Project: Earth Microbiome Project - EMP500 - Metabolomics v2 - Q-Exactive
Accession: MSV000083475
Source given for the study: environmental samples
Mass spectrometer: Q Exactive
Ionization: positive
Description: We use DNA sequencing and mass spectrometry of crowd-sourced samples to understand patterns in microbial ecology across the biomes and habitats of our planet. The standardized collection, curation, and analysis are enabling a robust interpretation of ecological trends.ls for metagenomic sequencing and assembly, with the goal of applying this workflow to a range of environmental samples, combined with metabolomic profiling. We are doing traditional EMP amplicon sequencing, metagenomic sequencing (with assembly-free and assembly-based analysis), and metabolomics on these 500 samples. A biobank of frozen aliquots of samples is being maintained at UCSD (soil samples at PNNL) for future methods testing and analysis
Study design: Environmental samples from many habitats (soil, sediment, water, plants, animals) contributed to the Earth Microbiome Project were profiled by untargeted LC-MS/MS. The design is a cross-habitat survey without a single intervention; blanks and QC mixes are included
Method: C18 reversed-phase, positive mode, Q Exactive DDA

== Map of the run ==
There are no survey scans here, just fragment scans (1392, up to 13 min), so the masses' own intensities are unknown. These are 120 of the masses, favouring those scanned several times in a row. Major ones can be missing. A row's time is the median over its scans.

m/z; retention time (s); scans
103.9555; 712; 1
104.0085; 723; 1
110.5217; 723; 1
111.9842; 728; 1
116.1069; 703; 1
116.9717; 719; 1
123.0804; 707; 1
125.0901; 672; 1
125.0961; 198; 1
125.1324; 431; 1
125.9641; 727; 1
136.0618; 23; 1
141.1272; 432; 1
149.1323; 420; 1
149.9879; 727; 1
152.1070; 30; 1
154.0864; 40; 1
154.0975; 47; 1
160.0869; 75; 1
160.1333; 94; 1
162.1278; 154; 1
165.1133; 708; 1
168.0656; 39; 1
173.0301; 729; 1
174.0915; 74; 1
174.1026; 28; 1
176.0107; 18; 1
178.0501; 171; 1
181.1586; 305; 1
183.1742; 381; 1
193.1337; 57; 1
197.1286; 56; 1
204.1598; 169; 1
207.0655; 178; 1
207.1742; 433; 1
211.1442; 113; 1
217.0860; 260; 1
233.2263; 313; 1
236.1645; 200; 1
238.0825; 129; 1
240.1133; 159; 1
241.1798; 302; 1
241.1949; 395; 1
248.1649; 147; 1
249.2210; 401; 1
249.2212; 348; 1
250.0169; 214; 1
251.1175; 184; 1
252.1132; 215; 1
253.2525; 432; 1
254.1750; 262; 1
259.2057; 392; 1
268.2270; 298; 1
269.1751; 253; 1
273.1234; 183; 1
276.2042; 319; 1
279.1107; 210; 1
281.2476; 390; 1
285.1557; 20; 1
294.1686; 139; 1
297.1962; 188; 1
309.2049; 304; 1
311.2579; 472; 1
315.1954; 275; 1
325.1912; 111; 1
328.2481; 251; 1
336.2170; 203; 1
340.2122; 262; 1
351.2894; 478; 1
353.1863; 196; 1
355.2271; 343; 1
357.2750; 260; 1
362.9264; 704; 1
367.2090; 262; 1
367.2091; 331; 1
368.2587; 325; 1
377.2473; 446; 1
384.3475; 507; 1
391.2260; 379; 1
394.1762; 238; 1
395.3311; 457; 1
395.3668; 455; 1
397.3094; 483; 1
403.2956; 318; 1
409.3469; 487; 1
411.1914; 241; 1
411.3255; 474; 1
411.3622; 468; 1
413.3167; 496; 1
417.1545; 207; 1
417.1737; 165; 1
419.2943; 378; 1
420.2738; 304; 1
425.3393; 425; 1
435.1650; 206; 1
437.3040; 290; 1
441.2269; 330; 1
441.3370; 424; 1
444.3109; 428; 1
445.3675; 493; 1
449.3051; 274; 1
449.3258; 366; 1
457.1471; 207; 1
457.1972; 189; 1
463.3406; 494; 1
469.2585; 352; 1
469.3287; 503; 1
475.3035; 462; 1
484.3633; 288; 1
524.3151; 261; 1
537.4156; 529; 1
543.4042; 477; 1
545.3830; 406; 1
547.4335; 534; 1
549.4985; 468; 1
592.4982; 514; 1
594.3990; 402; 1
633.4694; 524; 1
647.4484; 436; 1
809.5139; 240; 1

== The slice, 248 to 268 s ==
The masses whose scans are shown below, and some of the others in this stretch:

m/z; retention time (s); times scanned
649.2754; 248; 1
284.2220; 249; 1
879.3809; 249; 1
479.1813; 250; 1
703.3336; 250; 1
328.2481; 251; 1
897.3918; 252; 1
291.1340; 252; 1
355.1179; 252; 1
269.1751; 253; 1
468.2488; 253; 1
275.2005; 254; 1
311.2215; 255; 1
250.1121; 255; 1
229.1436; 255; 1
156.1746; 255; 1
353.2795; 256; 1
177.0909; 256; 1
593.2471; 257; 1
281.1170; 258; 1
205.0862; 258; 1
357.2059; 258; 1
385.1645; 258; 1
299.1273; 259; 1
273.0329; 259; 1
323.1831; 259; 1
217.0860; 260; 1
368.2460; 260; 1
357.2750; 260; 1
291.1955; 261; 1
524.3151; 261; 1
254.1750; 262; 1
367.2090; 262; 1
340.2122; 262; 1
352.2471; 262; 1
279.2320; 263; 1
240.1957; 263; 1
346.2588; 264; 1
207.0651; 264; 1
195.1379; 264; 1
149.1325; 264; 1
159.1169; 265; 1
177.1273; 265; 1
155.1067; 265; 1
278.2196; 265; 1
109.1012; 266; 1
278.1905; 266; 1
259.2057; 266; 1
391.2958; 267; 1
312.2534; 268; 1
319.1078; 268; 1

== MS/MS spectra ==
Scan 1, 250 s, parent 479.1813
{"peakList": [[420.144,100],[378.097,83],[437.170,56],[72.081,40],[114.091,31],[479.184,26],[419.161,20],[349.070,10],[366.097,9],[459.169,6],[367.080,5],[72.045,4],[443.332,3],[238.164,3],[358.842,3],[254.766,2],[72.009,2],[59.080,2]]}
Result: Losses from the precursor: C2H2O to 437.170, C2H4O2 to 419.161. Tentative formulas, best first: C26H27N2O7+, score 0.82. Top candidate: [M+H]+ of C26H26N2O7. If C26H27N2O7+: peaks explained: 437.170 C24H25N2O6+, 420.144 C24H22NO6+, 419.161 C24H23N2O5+, 378.097 C21H16NO6+, 367.080 C20H15O7+, 366.097 C20H16NO6+, 349.070 C20H13O6+, 114.091 C6H12NO+, 72.081 C4H10N+.

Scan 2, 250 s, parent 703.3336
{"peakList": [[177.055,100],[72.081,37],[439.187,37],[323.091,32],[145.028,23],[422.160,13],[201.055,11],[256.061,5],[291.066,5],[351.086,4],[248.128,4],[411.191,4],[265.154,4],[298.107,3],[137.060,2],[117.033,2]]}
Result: Ion C38H47N4O9+, likely [M+H]+ of C38H46N4O9; structure open.
Assigned peaks: 72.081 = C4H10N+ | 145.028 = C9H5O2+ | 177.055 = C10H9O3+ | 201.055 = C12H9O3+ | 256.061 = C14H10NO4+ | 323.091 = C19H15O5+ | 351.086 = C20H15O6+ | 422.160 = C24H24NO6+ | 439.187 = C24H27N2O6+

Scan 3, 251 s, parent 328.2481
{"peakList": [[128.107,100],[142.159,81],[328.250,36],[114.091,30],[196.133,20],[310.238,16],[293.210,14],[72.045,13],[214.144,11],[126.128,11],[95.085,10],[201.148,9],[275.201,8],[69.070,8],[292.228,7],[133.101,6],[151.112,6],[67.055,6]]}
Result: Ion C18H34NO4+, likely [M+H]+ of C18H33NO4; structure open.
Assigned peaks: 67.055 = C5H7+ | 69.070 = C5H9+ | 72.045 = C3H6NO+ | 95.085 = C7H11+ | 114.091 = C6H12NO+ | 126.128 = C8H16N+ | 128.107 = C7H14NO+ | 133.101 = C10H13+ | 142.159 = C9H20N+ | 151.112 = C10H15O+ | 196.133 = C11H18NO2+ | 201.148 = C11H21O3+ | 214.144 = C11H20NO3+ | 275.201 = C18H27O2+ loss of 2 H2O + NH3 | 292.228 = C18H30NO2+ loss of 2 H2O | 293.210 = C18H29O3+ loss of H2O + NH3 | 310.238 = C18H32NO3+ loss of H2O | 328.250 = C18H34NO4+ precursor
Ranked candidates for C18H33NO4 [M+H]+: 20% 10-nitrooleic acid, CCCCCCCCC(=CCCCCCCCC(=O)O)[N+](=O)[O-] | 12% 9-nitrooctadecenoic acid, CCCCCCCCC=C(CCCCCCCC(=O)O)[N+](=O)[O-] | 68% something else

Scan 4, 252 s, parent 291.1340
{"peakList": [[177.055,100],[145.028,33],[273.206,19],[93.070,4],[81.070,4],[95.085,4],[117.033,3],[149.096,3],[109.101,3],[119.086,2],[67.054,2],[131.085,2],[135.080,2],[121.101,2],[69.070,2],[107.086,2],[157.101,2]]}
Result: Ion C15H19N2O4+, likely [M+H]+ of C15H18N2O4; structure open.
Assigned peaks: 81.070 = C6H9+ | 93.070 = C7H9+ | 145.028 = C9H5O2+ | 177.055 = C10H9O3+

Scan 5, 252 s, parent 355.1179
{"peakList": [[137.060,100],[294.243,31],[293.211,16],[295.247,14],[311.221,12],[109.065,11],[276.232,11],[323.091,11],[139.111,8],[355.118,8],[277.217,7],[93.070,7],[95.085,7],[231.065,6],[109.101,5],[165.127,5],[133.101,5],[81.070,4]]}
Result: Tentative composition C20H19O6+.
Assigned peaks: 81.070 = C6H9+ | 93.070 = C7H9+ | 95.085 = C7H11+ | 109.065 = C7H9O+ | 109.101 = C8H13+ | 133.101 = C10H13+ | 137.060 = C8H9O2+ | 231.065 = C13H11O4+ | 323.091 = C19H15O5+ loss of CH4O | 355.118 = C20H19O6+ precursor

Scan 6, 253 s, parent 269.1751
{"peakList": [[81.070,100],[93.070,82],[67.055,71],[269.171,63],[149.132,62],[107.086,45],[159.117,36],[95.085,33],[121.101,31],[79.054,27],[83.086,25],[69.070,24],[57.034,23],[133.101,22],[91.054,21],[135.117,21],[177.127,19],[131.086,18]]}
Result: Tentative formulas, best first: C15H25O4+, score 0.74. Top candidate: [M+H]+ of C15H24O4. If C15H25O4+: fragments: 177.127 C12H17O+, 159.117 C12H15+, 149.132 C11H17+, 135.117 C10H15+, 133.101 C10H13+, 131.086 C10H11+, 107.086 C8H11+, 95.085 C7H11+, 93.070 C7H9+, 91.054 C7H7+, 83.086 C6H11+, 81.070 C6H9+, 79.054 C6H7+, 69.070 C5H9+, 67.055 C5H7+, 57.034 C3H5O+.

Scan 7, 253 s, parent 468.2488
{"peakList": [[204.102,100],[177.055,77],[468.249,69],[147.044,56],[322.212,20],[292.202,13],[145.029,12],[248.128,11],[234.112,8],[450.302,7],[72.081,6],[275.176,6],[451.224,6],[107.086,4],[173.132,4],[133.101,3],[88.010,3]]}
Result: Composition C26H34N3O5+; not identified further.
Assigned peaks: 72.081 = C4H10N+ | 107.086 = C8H11+ | 145.029 = C9H5O2+ | 147.044 = C9H7O2+ | 177.055 = C10H9O3+ | 204.102 = C12H14NO2+ | 234.112 = C13H16NO3+ | 248.128 = C14H18NO3+ | 275.176 = C16H23N2O2+ | 292.202 = C16H26N3O2+ | 322.212 = C17H28N3O3+ | 468.249 = C26H34N3O5+ precursor

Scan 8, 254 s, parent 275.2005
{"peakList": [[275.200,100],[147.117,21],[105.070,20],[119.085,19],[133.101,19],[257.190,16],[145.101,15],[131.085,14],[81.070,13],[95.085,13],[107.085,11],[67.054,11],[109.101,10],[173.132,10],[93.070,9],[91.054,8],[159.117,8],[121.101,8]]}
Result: Composition C18H27O2+; not identified further. Class: Fatty Acyls.
Assigned peaks: 67.054 = C5H7+ | 81.070 = C6H9+ | 91.054 = C7H7+ | 93.070 = C7H9+ | 95.085 = C7H11+ | 105.070 = C8H9+ | 107.085 = C8H11+ | 109.101 = C8H13+ | 119.085 = C9H11+ | 131.085 = C10H11+ | 133.101 = C10H13+ | 145.101 = C11H13+ | 147.117 = C11H15+ | 159.117 = C12H15+ | 173.132 = C13H17+ | 257.190 = C18H25O+ loss of H2O | 275.200 = C18H27O2+ precursor

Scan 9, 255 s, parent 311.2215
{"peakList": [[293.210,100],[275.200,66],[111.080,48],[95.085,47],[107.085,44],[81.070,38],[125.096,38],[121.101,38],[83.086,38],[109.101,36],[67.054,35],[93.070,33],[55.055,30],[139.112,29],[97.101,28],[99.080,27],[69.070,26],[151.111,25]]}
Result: Composition C18H31O4+; not identified further.
Assigned peaks: 55.055 = C4H7+ | 67.054 = C5H7+ | 69.070 = C5H9+ | 81.070 = C6H9+ | 83.086 = C6H11+ | 93.070 = C7H9+ | 95.085 = C7H11+ | 97.101 = C7H13+ | 99.080 = C6H11O+ | 107.085 = C8H11+ | 109.101 = C8H13+ | 111.080 = C7H11O+ | 125.096 = C8H13O+ | 139.112 = C9H15O+ | 151.111 = C10H15O+ | 275.200 = C18H27O2+ loss of 2 H2O

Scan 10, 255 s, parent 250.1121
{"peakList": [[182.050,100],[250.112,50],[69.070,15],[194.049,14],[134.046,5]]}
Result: Tentatively N-(3-methylbut-2-enyl)-2-methylsulfanyl-7H-purin-6-amine, CSc1nc(NCC=C(C)C)c2[nH]cnc2n1 (C11H15N5S, [M+H]+).
Assigned peaks: 69.070 = C5H9+ | 134.046 = C5H4N5+ | 182.050 = C6H8N5S+ loss of C5H8 | 194.049 = C7H8N5S+ loss of C4H8 | 250.112 = C11H16N5S+ precursor
Ranked candidates for C11H15N5S [M+H]+: 62% N-(3-methylbut-2-enyl)-2-methylsulfanyl-7H-purin-6-amine, CSc1nc(NCC=C(C)C)c2[nH]cnc2n1 | 38% something else

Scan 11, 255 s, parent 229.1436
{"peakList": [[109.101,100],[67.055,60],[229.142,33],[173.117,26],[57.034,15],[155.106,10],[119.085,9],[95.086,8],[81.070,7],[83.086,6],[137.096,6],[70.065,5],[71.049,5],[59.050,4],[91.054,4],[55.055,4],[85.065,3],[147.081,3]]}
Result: Ion C12H21O4+, likely [M+H]+ of C12H20O4; structure open.
Assigned peaks: 57.034 = C3H5O+ | 59.050 = C3H7O+ | 67.055 = C5H7+ | 71.049 = C4H7O+ | 81.070 = C6H9+ | 83.086 = C6H11+ | 91.054 = C7H7+ | 95.086 = C7H11+ | 109.101 = C8H13+ | 119.085 = C9H11+ | 137.096 = C9H13O+ loss of C3H8O3 | 155.106 = C9H15O2+ loss of C3H6O2 | 173.117 = C9H17O3+ loss of C3H4O | 229.142 = C12H21O4+ precursor

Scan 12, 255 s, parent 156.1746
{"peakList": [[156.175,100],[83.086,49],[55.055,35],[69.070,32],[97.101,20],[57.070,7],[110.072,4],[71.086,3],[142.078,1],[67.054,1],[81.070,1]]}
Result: Composition C10H22N+; not identified further. Class: Organonitrogen compounds.
Assigned peaks: 55.055 = C4H7+ | 57.070 = C4H9+ loss of C6H13N | 69.070 = C5H9+ loss of C5H13N | 71.086 = C5H11+ loss of C5H11N | 83.086 = C6H11+ loss of C4H11N | 97.101 = C7H13+ loss of C3H9N | 156.175 = C10H22N+ precursor

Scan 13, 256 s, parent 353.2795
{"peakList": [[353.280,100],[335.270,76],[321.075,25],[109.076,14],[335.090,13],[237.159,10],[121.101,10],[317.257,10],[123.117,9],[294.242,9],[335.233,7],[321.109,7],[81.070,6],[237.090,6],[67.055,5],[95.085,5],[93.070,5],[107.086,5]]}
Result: Composition C20H37N2O3+; not identified further.
Assigned peaks: 67.055 = C5H7+ | 81.070 = C6H9+ | 93.070 = C7H9+ | 95.085 = C7H11+ | 107.086 = C8H11+ | 109.076 = C6H9N2+ | 123.117 = C9H15+ | 237.159 = C13H21N2O2+ | 294.242 = C18H32NO2+ loss of C2H5NO | 335.270 = C20H35N2O2+ loss of H2O | 353.280 = C20H37N2O3+ precursor

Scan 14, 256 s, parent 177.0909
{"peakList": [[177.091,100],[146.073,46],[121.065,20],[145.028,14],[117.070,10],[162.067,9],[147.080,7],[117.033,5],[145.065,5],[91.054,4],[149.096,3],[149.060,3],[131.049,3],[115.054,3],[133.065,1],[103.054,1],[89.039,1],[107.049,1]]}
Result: Composition C11H13O2+; not identified further.
Assigned peaks: 91.054 = C7H7+ loss of C4H6O2 | 115.054 = C9H7+ loss of C2H6O2 | 117.033 = C8H5O+ loss of C3H8O | 117.070 = C9H9+ loss of C2H4O2 | 121.065 = C8H9O+ loss of C3H4O | 131.049 = C9H7O+ loss of C2H6O | 145.065 = C10H9O+ loss of CH4O | 146.073 = C10H10O+• | 147.080 = C10H11O+ loss of CH2O | 149.060 = C9H9O2+ loss of C2H4 | 149.096 = C10H13O+ loss of CO | 162.067 = C10H10O2+• | 177.091 = C11H13O2+ precursor

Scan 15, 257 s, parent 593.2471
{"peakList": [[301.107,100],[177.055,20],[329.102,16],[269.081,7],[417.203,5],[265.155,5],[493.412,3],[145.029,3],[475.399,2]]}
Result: Ion C32H37N2O9+, likely [M+H]+ of C32H36N2O9; structure open. Class: Stilbenes.
Assigned peaks: 177.055 = C10H9O3+ | 265.155 = C14H21N2O3+ | 269.081 = C16H13O4+ | 301.107 = C17H17O5+ | 329.102 = C18H17O6+ | 417.203 = C22H29N2O6+
Ranked candidates for C32H36N2O9 [M+H]+: 20% COc1cc(C=CC(=O)NCCCCNC(=O)C(=Cc2ccc(O)c(OC)c2)c2cc(OC)c(O)c(OC)c2)ccc1O (in silico) | 80% something else

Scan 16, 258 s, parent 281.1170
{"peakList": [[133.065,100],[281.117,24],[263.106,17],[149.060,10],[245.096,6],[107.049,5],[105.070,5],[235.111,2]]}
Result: Composition C18H17O3+; not identified further. Class: Furanoid lignans.
Assigned peaks: 105.070 = C8H9+ | 107.049 = C7H7O+ | 133.065 = C9H9O+ | 149.060 = C9H9O2+ | 245.096 = C18H13O+ loss of 2 H2O | 263.106 = C18H15O2+ loss of H2O | 281.117 = C18H17O3+ precursor

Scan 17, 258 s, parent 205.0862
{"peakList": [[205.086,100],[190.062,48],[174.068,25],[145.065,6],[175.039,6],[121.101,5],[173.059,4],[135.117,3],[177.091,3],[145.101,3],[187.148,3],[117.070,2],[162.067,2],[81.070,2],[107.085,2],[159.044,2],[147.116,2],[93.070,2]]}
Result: Composition C12H13O3+; not identified further.
Assigned peaks: 117.070 = C9H9+ loss of C3H4O3 | 145.065 = C10H9O+ loss of C2H4O2 | 173.059 = C11H9O2+ loss of CH4O | 174.068 = C11H10O2+• | 175.039 = C10H7O3+ loss of C2H6 | 177.091 = C11H13O2+ loss of CO | 190.062 = C11H10O3+• | 205.086 = C12H13O3+ precursor

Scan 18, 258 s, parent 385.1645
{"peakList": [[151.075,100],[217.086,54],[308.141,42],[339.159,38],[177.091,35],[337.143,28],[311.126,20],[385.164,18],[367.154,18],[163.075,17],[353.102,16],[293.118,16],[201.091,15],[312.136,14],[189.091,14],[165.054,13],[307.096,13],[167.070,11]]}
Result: Composition C22H25O6+; not identified further.
Assigned peaks: 151.075 = C9H11O2+ | 163.075 = C10H11O2+ | 165.054 = C9H9O3+ | 167.070 = C9H11O3+ | 177.091 = C11H13O2+ | 189.091 = C12H13O2+ | 201.091 = C13H13O2+ | 217.086 = C13H13O3+ | 307.096 = C19H15O4+ | 308.141 = C20H20O3+• | 312.136 = C19H20O4+• | 337.143 = C21H21O4+ loss of CH4O2 | 339.159 = C21H23O4+ loss of CH2O2 | 367.154 = C22H23O5+ loss of H2O | 385.164 = C22H25O6+ precursor

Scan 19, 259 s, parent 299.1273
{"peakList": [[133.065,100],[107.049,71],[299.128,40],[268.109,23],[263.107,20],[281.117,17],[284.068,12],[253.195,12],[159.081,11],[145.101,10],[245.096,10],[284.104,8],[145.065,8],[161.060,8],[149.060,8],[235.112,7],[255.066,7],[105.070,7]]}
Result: [M+H]+ of C18H18O4. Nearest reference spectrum Enterolactone, O=C1OCC(Cc2cccc(O)c2)C1Cc1cccc(O)c1; the fit is partial, so an isomer is as likely. Belongs to Lignans, neolignans and related compounds > Furanoid lignans.
Assigned peaks: 105.070 = C8H9+ | 107.049 = C7H7O+ | 133.065 = C9H9O+ | 145.065 = C10H9O+ | 149.060 = C9H9O2+ | 159.081 = C11H11O+ | 161.060 = C10H9O2+ | 235.112 = C17H15O+ loss of CH2O2 + H2O | 245.096 = C18H13O+ loss of 3 H2O | 263.107 = C18H15O2+ loss of 2 H2O | 281.117 = C18H17O3+ loss of H2O | 299.128 = C18H19O4+ precursor

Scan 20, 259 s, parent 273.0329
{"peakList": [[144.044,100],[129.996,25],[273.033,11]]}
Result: Composition C13H9N2O3S+; not identified further. Class: Indoles and derivatives.
Assigned peaks: 129.996 = C4H4NO2S+ | 144.044 = C9H6NO+ | 273.033 = C13H9N2O3S+ precursor

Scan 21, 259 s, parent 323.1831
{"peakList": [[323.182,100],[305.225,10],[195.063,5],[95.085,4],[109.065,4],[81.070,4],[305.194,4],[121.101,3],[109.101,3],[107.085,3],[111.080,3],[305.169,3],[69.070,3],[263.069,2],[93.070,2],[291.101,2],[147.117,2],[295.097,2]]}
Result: Fragments with one fitting formula: 147.117 C11H15+, 111.080 C7H11O+, 109.101 C8H13+, 109.065 C7H9O+, 107.085 C8H11+, 95.085 C7H11+, 93.070 C7H9+, 81.070 C6H9+, 69.070 C5H9+.

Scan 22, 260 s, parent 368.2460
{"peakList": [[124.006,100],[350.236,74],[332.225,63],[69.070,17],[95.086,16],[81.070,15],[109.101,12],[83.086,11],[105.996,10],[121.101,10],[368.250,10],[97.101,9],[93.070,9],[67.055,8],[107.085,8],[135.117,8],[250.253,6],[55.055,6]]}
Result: Losses from the precursor: H2O to 350.236, 2 H2O to 332.225. Fragments with one fitting formula: 135.117 C10H15+, 109.101 C8H13+, 107.085 C8H11+, 97.101 C7H13+, 95.086 C7H11+, 93.070 C7H9+, 83.086 C6H11+, 81.070 C6H9+, 69.070 C5H9+, 67.055 C5H7+, 55.055 C4H7+. Tentative formulas, best first: C17H38NO5S+, score 0.18.

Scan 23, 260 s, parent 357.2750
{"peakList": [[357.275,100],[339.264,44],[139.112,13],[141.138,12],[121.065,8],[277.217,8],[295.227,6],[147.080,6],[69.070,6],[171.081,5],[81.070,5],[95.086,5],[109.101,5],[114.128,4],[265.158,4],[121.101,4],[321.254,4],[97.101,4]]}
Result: Tentative composition C19H37N2O4+.
Assigned peaks: 69.070 = C5H9+ | 81.070 = C6H9+ | 95.086 = C7H11+ | 97.101 = C7H13+ | 109.101 = C8H13+ | 114.128 = C7H16N+ | 121.065 = C8H9O+ | 139.112 = C9H15O+ | 141.138 = C8H17N2+ | 147.080 = C10H11O+ | 171.081 = C12H11O+ | 277.217 = C18H29O2+ | 295.227 = C18H31O3+ loss of CH6N2O | 321.254 = C19H33N2O2+ loss of 2 H2O | 339.264 = C19H35N2O3+ loss of H2O | 357.275 = C19H37N2O4+ precursor

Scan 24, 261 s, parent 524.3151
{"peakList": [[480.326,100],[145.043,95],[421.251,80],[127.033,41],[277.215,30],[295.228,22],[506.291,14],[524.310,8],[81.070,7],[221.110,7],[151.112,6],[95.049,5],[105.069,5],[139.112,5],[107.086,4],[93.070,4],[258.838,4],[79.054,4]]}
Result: Losses from the precursor: CO2 to 480.326. Fragments with one fitting formula: 151.112 C10H15O+, 105.069 C8H9+, 95.049 C6H7O+, 81.070 C6H9+. Tentative formulas, best first: C27H46N3O5S+, score 0.47.

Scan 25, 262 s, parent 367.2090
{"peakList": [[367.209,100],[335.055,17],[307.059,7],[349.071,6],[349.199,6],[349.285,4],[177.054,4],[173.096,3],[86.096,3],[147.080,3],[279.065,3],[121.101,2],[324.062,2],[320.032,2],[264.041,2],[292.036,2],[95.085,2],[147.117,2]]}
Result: Losses from the precursor: H2O to 349.199. Fragments with one fitting formula: 147.117 C11H15+, 95.085 C7H11+, 86.096 C5H12N+.

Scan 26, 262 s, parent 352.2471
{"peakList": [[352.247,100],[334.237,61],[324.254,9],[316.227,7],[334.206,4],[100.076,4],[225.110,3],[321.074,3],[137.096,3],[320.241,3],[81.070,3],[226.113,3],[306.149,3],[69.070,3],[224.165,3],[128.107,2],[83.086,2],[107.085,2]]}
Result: Tentative composition C20H34NO4+.
Assigned peaks: 69.070 = C5H9+ | 81.070 = C6H9+ | 100.076 = C5H10NO+ | 137.096 = C9H13O+ | 224.165 = C13H22NO2+ | 316.227 = C20H30NO2+ loss of 2 H2O | 324.254 = C19H34NO3+ loss of CO | 334.237 = C20H32NO3+ loss of H2O | 352.247 = C20H34NO4+ precursor

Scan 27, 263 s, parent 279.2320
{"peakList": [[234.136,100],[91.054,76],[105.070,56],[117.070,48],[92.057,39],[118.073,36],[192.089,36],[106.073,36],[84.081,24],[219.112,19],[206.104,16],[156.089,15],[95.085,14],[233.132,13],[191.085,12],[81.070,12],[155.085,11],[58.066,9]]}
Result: Fragments with one fitting formula: 105.070 C8H9+, 95.085 C7H11+, 91.054 C7H7+, 81.070 C6H9+, 58.066 C3H8N+.

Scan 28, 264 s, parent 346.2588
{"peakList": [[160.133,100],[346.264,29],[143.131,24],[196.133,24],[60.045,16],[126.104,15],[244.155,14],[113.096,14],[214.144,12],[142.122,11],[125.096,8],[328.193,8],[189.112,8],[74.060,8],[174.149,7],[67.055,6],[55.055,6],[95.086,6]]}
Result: Tentative composition C18H36NO5+.
Assigned peaks: 55.055 = C4H7+ | 60.045 = C2H6NO+ | 67.055 = C5H7+ | 74.060 = C3H8NO+ | 95.086 = C7H11+ | 113.096 = C7H13O+ | 125.096 = C8H13O+ | 142.122 = C8H16NO+ | 160.133 = C8H18NO2+ | 174.149 = C9H20NO2+ | 189.112 = C9H17O4+ | 214.144 = C11H20NO3+ | 244.155 = C12H22NO4+
Ranked candidates: 21% CCCCCC1CCCCCC(O)CC(O)C(O)C=CC(=O)O1 as [M+NH4]+ | 4% CC1(CO)CN(C(O)CCCCCCCCC(=O)O)CC1(C)CO as [M+H]+ | 75% something else

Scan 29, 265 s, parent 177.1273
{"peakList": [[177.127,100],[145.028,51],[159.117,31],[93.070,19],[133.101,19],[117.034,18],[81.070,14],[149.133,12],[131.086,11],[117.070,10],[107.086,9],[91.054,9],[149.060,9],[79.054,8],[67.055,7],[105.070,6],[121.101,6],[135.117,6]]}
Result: Composition C12H17O+; not identified further.
Assigned peaks: 67.055 = C5H7+ | 79.054 = C6H7+ loss of C6H10O | 81.070 = C6H9+ loss of C6H8O | 91.054 = C7H7+ loss of C5H10O | 93.070 = C7H9+ loss of C5H8O | 105.070 = C8H9+ loss of C4H8O | 107.086 = C8H11+ loss of C4H6O | 117.070 = C9H9+ loss of C3H8O | 131.086 = C10H11+ loss of C2H6O | 133.101 = C10H13+ loss of C2H4O | 135.117 = C10H15+ loss of C2H2O | 149.133 = C11H17+ loss of CO | 159.117 = C12H15+ loss of H2O | 177.127 = C12H17O+ precursor

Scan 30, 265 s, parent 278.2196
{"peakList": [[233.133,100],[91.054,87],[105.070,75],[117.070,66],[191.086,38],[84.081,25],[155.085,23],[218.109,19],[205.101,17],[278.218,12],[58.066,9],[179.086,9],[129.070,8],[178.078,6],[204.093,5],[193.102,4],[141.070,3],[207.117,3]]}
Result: Fragments with one fitting formula: 84.081 C5H10N+, 58.066 C3H8N+.

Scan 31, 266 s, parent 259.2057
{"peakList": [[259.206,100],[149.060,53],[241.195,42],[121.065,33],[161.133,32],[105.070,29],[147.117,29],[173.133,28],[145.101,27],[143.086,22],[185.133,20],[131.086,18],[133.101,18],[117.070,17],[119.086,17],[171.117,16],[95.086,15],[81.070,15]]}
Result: Composition C18H27O+; not identified further.
Assigned peaks: 81.070 = C6H9+ | 95.086 = C7H11+ | 105.070 = C8H9+ | 117.070 = C9H9+ | 119.086 = C9H11+ | 121.065 = C8H9O+ | 131.086 = C10H11+ | 133.101 = C10H13+ | 143.086 = C11H11+ | 145.101 = C11H13+ | 147.117 = C11H15+ | 161.133 = C12H17+ loss of C6H10O | 171.117 = C13H15+ loss of C5H12O | 173.133 = C13H17+ loss of C5H10O | 185.133 = C14H17+ loss of C4H10O | 241.195 = C18H25+ loss of H2O | 259.206 = C18H27O+ precursor

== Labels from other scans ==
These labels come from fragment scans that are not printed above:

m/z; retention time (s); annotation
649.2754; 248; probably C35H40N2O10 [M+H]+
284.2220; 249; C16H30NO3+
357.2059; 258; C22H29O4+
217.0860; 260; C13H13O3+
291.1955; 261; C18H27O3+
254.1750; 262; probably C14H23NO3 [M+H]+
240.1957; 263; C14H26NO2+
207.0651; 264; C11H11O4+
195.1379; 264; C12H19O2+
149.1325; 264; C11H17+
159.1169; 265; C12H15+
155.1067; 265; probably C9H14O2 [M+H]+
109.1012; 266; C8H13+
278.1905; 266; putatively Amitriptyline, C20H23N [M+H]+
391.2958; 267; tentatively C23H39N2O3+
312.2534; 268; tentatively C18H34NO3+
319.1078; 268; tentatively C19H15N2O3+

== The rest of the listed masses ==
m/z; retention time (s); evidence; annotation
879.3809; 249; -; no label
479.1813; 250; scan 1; no label
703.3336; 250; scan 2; probably C38H46N4O9 [M+H]+
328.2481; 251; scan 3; probably C18H33NO4 [M+H]+
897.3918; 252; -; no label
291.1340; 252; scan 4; probably C15H18N2O4 [M+H]+
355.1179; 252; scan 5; tentatively C20H19O6+
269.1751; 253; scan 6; no label
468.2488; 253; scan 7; C26H34N3O5+
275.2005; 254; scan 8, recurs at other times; C18H27O2+ (perhaps background, or a peak's tail)
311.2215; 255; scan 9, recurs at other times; C18H31O4+ (perhaps background, or a peak's tail)
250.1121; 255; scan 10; tentatively N-(3-methylbut-2-enyl)-2-methylsulfanyl-7H-purin-6-amine, C11H15N5S [M+H]+
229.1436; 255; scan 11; probably C12H20O4 [M+H]+
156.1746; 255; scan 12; C10H22N+
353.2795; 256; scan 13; C20H37N2O3+
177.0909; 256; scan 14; C11H13O2+
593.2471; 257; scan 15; probably C32H36N2O9 [M+H]+
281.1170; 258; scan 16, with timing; probably [M+H-H2O]+ of the molecule that gives 299.1273 (tentatively Enterolactone or an isomer)
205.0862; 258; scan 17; C12H13O3+
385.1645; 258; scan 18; C22H25O6+
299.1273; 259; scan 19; tentatively Enterolactone or an isomer, C18H18O4 [M+H]+
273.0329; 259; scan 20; C13H9N2O3S+
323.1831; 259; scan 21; no label
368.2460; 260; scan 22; no label
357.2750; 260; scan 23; tentatively C19H37N2O4+
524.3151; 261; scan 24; no label
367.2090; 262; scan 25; no label
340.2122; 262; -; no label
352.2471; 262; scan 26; tentatively C20H34NO4+
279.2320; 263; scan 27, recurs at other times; no label (perhaps background, or a peak's tail)
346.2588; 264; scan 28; tentatively C18H36NO5+
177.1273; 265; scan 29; C12H17O+
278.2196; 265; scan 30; no label
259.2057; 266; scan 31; C18H27O+

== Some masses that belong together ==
- At 259 s, 2 masses probably come from one molecule, tentatively Enterolactone or an isomer (C18H18O4): 299.1273 [M+H]+ and 281.1170 [M+H-H2O]+.